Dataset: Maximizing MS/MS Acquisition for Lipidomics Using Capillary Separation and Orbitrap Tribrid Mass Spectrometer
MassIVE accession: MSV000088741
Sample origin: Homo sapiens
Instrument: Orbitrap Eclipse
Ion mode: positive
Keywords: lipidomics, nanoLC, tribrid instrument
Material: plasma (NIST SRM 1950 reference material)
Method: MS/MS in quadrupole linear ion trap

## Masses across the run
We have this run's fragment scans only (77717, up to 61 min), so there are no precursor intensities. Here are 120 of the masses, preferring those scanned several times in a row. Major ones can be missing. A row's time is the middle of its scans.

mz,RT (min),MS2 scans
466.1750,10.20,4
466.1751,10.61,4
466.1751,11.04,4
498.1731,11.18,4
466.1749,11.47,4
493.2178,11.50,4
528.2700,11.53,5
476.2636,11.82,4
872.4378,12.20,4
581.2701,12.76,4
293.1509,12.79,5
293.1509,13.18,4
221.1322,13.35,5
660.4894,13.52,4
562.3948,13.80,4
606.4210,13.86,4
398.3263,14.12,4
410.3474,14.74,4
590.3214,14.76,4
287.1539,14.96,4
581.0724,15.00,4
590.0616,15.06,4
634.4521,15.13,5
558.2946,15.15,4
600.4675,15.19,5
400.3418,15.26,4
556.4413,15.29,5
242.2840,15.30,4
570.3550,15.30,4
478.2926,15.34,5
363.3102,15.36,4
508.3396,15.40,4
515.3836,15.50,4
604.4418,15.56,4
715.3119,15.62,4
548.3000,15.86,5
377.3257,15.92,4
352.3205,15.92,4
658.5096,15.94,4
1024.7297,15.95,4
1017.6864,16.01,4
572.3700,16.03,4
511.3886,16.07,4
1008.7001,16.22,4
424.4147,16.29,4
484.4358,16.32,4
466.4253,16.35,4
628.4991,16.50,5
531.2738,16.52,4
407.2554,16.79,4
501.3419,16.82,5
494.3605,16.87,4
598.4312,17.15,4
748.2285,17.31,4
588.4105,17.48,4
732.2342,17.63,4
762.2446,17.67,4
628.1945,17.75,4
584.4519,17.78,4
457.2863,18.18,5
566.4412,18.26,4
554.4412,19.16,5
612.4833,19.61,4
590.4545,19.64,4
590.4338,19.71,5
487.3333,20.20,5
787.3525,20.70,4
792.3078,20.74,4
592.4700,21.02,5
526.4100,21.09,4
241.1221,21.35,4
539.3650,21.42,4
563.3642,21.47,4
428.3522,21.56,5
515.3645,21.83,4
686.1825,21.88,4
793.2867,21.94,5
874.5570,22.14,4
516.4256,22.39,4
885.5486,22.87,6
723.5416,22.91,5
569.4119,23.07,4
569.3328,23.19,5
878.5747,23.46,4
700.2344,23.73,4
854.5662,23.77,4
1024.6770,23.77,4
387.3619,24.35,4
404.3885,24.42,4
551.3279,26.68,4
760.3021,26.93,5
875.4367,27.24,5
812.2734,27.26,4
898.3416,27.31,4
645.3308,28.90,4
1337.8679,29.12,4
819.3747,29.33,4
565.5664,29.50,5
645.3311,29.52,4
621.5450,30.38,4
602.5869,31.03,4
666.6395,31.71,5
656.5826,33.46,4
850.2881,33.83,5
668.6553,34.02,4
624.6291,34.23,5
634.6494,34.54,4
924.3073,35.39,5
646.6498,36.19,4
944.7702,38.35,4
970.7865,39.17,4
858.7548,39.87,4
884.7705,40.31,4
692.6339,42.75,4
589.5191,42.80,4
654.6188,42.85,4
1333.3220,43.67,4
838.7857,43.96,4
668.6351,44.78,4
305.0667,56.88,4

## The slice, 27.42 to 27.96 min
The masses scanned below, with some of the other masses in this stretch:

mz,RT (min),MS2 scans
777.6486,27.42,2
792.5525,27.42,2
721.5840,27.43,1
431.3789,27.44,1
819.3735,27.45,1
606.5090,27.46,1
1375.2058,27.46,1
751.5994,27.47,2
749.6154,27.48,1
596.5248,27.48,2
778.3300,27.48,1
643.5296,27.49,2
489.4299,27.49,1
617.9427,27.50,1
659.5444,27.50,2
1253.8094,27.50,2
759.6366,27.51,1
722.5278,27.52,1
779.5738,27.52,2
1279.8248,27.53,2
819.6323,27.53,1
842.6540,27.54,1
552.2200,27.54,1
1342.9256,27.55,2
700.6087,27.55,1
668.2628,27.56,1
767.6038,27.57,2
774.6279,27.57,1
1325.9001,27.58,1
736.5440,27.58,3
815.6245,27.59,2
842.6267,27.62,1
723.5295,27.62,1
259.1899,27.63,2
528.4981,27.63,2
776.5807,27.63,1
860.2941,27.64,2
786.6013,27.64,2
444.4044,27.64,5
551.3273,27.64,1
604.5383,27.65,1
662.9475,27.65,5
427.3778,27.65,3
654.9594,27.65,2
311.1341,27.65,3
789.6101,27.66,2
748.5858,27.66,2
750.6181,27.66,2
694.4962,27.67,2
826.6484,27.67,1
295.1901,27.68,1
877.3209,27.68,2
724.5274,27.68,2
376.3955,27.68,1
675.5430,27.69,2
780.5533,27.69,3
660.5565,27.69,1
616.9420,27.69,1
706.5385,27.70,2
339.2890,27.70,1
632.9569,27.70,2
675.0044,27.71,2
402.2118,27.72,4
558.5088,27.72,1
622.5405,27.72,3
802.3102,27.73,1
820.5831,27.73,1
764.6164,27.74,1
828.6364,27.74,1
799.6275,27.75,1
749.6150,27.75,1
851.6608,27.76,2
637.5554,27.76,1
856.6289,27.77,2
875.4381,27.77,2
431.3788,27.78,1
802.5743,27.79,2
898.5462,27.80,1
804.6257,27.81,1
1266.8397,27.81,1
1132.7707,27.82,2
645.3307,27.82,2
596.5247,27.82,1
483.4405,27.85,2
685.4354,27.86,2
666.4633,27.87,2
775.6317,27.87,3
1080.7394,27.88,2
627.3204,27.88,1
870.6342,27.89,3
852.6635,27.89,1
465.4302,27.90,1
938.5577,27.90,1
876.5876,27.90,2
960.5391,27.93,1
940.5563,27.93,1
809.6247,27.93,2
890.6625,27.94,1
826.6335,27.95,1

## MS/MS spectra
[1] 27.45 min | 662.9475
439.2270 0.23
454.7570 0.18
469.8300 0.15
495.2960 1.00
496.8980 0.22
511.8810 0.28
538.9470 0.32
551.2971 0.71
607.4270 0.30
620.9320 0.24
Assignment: Likely inorganic or metal-containing ion. Confidence 0.65.

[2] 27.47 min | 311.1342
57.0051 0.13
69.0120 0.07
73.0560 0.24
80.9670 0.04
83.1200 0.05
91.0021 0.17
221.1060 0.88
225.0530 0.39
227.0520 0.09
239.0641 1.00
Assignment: Likely siloxane background ion. A better scan would help confirm this. Confidence 0.93.

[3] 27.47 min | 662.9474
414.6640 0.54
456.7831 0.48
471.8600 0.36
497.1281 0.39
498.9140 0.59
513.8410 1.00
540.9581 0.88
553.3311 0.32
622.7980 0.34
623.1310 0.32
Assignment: Likely inorganic or metal-containing ion. Confidence 0.65.

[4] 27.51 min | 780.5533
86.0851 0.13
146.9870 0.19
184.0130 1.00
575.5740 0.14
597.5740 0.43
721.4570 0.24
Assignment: Probably PC 36:5, C44H79NO8P, as [M]+. Confidence 0.74.
Peaks:
  575.5740 C39H75O2+

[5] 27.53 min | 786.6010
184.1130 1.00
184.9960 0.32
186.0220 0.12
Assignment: Best ion formula, uncertain: C44H85NO8P+.

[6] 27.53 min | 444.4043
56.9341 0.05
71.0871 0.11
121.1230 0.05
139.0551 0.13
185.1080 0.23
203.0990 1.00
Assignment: The ion is C26H54NO4+. A better scan would help confirm this. Some main peaks are unassigned, so the spectrum may be mixed.

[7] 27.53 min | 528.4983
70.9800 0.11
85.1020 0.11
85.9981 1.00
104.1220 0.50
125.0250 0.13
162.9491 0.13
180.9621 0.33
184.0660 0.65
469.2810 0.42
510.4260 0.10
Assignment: Best ion formula, uncertain: C32H66NO4+.

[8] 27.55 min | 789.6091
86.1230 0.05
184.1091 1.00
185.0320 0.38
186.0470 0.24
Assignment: Best ion formula, uncertain: C43H86N2O8P+. Another ion of the same compound would help confirm this. Confidence 0.65.
Peaks:
  185.0320 C3H10N2O5P+
  184.1091 C6H19NO3P+

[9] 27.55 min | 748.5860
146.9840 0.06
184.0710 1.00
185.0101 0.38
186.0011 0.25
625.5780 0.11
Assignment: Best ion formula, uncertain: C41H83NO8P+.

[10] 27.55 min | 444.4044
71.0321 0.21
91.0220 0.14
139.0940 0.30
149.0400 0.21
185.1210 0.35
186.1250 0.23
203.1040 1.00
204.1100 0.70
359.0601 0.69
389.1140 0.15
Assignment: Best ion formula, uncertain: C26H54NO4+. Some main peaks are unassigned, so the spectrum may be mixed.

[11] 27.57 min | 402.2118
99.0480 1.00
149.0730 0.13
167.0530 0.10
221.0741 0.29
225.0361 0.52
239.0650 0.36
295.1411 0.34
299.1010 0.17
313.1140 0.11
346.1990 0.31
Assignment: Likely siloxane background ion. A better scan would help confirm this. Confidence 0.93.

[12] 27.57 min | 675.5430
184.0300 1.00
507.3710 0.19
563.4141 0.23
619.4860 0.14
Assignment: Best ion formula, uncertain: C37H76N2O6P+. Confidence 0.65.

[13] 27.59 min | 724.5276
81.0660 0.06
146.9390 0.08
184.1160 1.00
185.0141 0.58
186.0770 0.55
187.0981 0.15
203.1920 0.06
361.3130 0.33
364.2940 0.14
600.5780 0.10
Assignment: Best ion formula, uncertain: C41H75NO7P+. A better scan would help confirm this.

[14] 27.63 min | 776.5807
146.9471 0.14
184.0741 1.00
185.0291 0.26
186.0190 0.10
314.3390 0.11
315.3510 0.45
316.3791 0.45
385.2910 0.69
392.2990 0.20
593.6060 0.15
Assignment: Best ion formula, uncertain: C42H83NO9P+.

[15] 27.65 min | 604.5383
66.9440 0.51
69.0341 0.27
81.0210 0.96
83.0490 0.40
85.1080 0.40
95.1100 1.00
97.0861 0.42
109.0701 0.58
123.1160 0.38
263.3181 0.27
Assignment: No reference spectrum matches. Formula: undetermined.

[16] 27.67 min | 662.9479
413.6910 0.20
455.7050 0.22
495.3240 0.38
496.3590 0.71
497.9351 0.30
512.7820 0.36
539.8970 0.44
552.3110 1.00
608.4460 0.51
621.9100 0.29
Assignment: Likely inorganic or metal-containing ion. A better scan would help confirm this. Confidence 0.75.

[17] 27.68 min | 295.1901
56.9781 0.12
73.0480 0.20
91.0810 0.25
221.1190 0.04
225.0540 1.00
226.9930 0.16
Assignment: Likely siloxane background ion. A better scan would help confirm this. Confidence 0.93.

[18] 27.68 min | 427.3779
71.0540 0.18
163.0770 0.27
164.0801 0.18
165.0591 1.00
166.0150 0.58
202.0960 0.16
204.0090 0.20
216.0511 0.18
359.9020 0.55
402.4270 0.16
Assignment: The ion is C26H51O4+. A better scan would help confirm this. Some main peaks are unassigned, so the spectrum may be mixed.

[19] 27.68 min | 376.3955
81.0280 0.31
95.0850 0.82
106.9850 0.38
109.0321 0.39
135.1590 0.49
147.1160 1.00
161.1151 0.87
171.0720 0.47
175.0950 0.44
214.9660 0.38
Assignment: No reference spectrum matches. Formula: undetermined.

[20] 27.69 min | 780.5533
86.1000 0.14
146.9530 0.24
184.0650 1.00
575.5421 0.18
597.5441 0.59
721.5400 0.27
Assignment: Tentatively the lipid PC 36:5 (C44H78NO8P, [M+H]+). A better scan would help confirm this. Confidence 0.66.
Peaks:
  721.5400 C42H76NO6P+•
  597.5441 C37H73O5+
  575.5421 C41H69N+•

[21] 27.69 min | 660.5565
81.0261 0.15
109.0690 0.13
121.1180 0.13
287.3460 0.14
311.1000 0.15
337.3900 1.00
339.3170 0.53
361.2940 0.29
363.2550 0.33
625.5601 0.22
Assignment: Best ion formula, uncertain: C41H74NO5+. Some main peaks are unassigned, so the spectrum may be mixed.

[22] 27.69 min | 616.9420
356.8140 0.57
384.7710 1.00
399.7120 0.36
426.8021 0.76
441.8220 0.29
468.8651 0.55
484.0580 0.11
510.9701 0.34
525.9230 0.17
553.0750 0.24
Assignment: Likely inorganic or metal-containing ion. Confidence 0.65.

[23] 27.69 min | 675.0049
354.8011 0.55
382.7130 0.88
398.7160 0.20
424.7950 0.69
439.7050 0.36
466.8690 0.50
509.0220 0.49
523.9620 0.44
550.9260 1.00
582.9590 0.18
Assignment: Likely inorganic or metal-containing ion. Confidence 0.65.

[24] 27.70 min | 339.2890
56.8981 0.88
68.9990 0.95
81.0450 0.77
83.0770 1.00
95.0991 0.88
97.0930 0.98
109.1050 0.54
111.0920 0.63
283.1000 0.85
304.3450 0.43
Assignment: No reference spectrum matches. Formula: undetermined.

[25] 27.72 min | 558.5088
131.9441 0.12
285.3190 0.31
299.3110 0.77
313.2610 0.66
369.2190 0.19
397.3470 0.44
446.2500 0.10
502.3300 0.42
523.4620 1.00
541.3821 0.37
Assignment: Best ion formula, uncertain: C33H68NO5+. Some main peaks are unassigned, so the spectrum may be mixed.

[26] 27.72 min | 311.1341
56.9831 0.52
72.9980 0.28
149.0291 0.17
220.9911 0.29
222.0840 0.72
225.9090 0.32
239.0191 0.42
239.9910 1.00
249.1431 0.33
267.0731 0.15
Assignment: Likely siloxane background ion. A better scan would help confirm this. Confidence 0.93.

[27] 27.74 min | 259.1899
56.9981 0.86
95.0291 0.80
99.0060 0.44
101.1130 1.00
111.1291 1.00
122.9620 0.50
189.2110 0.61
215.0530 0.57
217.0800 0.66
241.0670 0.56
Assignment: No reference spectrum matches. Formula: undetermined.

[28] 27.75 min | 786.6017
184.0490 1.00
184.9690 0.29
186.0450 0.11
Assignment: Best ion formula, uncertain: C42H86NNaO8P+. Another ion of the same compound would help confirm this. Confidence 0.72.

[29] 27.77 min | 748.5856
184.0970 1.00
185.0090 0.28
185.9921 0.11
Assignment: Probably PC 33:0, C41H82NO8P, as [M+H]+. A better scan would help confirm this. Confidence 0.77.
Peaks:
  184.0970 C9H14NO3+

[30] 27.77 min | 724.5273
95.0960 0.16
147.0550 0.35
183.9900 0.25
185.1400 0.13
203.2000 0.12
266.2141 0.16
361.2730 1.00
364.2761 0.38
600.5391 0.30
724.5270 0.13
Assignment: Best ion formula, uncertain: C41H75NO7P+. Confidence 0.81.
Peaks:
  724.5270 precursor
  361.2730 C23H37O3+
  203.2000 C12H27O2+

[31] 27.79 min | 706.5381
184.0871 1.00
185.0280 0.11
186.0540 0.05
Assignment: The ion is C38H77NO8P+. Confidence 0.91. Likely class: Glycerophospholipids.
Peaks:
  186.0540 C11H8NO2+
  184.0871 C13H12O+•

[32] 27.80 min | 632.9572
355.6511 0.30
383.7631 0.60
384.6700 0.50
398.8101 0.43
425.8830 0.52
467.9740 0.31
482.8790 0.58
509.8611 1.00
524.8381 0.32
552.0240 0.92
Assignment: Likely inorganic or metal-containing ion. Confidence 0.65.

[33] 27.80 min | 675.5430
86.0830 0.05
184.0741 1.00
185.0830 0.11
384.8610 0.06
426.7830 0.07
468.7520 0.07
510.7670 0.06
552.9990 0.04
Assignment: SM 32:1;O2, C37H75N2O6P, [M+H]+; sphingomyelin by its class-specific fragments. Only the total of carbons and double bonds is known.

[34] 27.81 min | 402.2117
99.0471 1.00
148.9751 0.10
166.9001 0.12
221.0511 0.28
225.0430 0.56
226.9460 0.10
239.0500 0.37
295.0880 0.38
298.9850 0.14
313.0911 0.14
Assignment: Likely siloxane background ion. A better scan would help confirm this. Confidence 0.93.

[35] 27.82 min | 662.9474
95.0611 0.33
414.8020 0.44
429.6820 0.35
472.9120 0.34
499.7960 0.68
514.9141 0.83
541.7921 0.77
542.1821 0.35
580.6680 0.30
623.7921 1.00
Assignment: Likely inorganic or metal-containing ion. Confidence 0.65.

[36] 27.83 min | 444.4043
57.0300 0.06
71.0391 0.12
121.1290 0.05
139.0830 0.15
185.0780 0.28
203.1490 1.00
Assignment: Best ion formula, uncertain: C26H54NO4+. A better scan would help confirm this. Some main peaks are unassigned, so the spectrum may be mixed.

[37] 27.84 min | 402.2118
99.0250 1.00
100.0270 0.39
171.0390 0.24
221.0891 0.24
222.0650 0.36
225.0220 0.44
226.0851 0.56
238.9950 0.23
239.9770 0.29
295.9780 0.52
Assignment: Likely siloxane background ion. A better scan would help confirm this. Confidence 0.93.

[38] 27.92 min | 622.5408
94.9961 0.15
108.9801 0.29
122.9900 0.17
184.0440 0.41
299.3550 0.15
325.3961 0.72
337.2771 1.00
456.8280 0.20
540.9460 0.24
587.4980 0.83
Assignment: Best ion formula, uncertain: C38H72NO5+.

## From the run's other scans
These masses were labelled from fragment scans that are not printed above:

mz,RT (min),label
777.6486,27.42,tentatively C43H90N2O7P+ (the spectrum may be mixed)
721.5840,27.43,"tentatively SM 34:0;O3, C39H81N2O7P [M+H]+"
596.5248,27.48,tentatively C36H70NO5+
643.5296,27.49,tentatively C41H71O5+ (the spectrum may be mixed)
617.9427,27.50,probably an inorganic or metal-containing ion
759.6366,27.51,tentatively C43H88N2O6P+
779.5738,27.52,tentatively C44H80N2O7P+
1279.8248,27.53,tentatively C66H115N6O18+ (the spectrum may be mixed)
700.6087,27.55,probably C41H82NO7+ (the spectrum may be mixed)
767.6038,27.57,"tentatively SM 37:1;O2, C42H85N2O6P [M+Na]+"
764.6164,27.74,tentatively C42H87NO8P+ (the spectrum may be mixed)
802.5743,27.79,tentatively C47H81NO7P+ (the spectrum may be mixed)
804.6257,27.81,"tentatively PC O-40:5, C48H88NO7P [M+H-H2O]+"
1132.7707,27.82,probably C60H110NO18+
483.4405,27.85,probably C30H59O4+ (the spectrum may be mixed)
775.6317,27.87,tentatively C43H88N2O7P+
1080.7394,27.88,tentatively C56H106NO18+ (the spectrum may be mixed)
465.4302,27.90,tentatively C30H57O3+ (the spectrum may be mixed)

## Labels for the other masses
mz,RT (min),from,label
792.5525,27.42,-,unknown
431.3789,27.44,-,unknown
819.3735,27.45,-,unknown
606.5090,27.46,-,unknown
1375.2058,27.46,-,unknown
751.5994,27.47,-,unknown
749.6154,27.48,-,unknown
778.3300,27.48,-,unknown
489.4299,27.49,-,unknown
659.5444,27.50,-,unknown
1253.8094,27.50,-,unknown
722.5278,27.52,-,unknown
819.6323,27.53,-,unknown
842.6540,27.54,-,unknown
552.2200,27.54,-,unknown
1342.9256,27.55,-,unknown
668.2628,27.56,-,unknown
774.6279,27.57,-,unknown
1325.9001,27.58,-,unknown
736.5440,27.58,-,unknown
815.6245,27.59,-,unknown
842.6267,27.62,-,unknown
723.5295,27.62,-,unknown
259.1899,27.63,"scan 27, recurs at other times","unknown (perhaps background, or a peak's tail)"
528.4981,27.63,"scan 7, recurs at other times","tentatively C32H66NO4+ (perhaps background, or a peak's tail)"
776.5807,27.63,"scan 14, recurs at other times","tentatively C42H83NO9P+ (perhaps background, or a peak's tail)"
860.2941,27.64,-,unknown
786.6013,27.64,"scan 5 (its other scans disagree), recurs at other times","tentatively C44H85NO8P+ (perhaps background, or a peak's tail)"
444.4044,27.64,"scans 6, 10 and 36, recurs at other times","probably C26H54NO4+ (the spectrum may be mixed) (perhaps background, or a peak's tail)"
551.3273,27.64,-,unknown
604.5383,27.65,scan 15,unknown
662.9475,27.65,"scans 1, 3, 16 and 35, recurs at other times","probably an inorganic or metal-containing ion (perhaps background, or a peak's tail)"
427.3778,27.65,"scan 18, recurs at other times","probably C26H51O4+ (the spectrum may be mixed) (perhaps background, or a peak's tail)"
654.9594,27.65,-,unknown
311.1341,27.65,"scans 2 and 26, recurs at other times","probably a siloxane background ion (perhaps background, or a peak's tail)"
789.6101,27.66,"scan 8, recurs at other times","tentatively C43H86N2O8P+ (perhaps background, or a peak's tail)"
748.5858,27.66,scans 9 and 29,"likely PC 33:0, C41H82NO8P [M+H]+"
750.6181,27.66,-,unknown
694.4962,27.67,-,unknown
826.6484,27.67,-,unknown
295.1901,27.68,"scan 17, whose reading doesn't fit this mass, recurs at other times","unknown (perhaps background, or a peak's tail)"
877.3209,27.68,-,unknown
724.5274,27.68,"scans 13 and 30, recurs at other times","tentatively C41H75NO7P+ (perhaps background, or a peak's tail)"
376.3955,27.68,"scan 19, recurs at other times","unknown (perhaps background, or a peak's tail)"
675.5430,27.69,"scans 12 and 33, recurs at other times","SM 32:1;O2, C37H75N2O6P [M+H]+ (perhaps background, or a peak's tail)"
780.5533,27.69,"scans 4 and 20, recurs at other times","likely PC 36:5, C44H79NO8P [M]+ (perhaps background, or a peak's tail)"
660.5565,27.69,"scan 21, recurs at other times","tentatively C41H74NO5+ (the spectrum may be mixed) (perhaps background, or a peak's tail)"
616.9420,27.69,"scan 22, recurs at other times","probably an inorganic or metal-containing ion (perhaps background, or a peak's tail)"
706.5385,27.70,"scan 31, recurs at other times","C38H77NO8P+ (perhaps background, or a peak's tail)"
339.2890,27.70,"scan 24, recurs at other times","unknown (perhaps background, or a peak's tail)"
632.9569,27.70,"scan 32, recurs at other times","probably an inorganic or metal-containing ion (perhaps background, or a peak's tail)"
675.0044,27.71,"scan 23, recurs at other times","probably an inorganic or metal-containing ion (perhaps background, or a peak's tail)"
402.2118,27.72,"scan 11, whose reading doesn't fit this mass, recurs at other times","unknown (perhaps background, or a peak's tail)"
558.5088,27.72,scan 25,tentatively C33H68NO5+ (the spectrum may be mixed)
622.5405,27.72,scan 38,tentatively C38H72NO5+
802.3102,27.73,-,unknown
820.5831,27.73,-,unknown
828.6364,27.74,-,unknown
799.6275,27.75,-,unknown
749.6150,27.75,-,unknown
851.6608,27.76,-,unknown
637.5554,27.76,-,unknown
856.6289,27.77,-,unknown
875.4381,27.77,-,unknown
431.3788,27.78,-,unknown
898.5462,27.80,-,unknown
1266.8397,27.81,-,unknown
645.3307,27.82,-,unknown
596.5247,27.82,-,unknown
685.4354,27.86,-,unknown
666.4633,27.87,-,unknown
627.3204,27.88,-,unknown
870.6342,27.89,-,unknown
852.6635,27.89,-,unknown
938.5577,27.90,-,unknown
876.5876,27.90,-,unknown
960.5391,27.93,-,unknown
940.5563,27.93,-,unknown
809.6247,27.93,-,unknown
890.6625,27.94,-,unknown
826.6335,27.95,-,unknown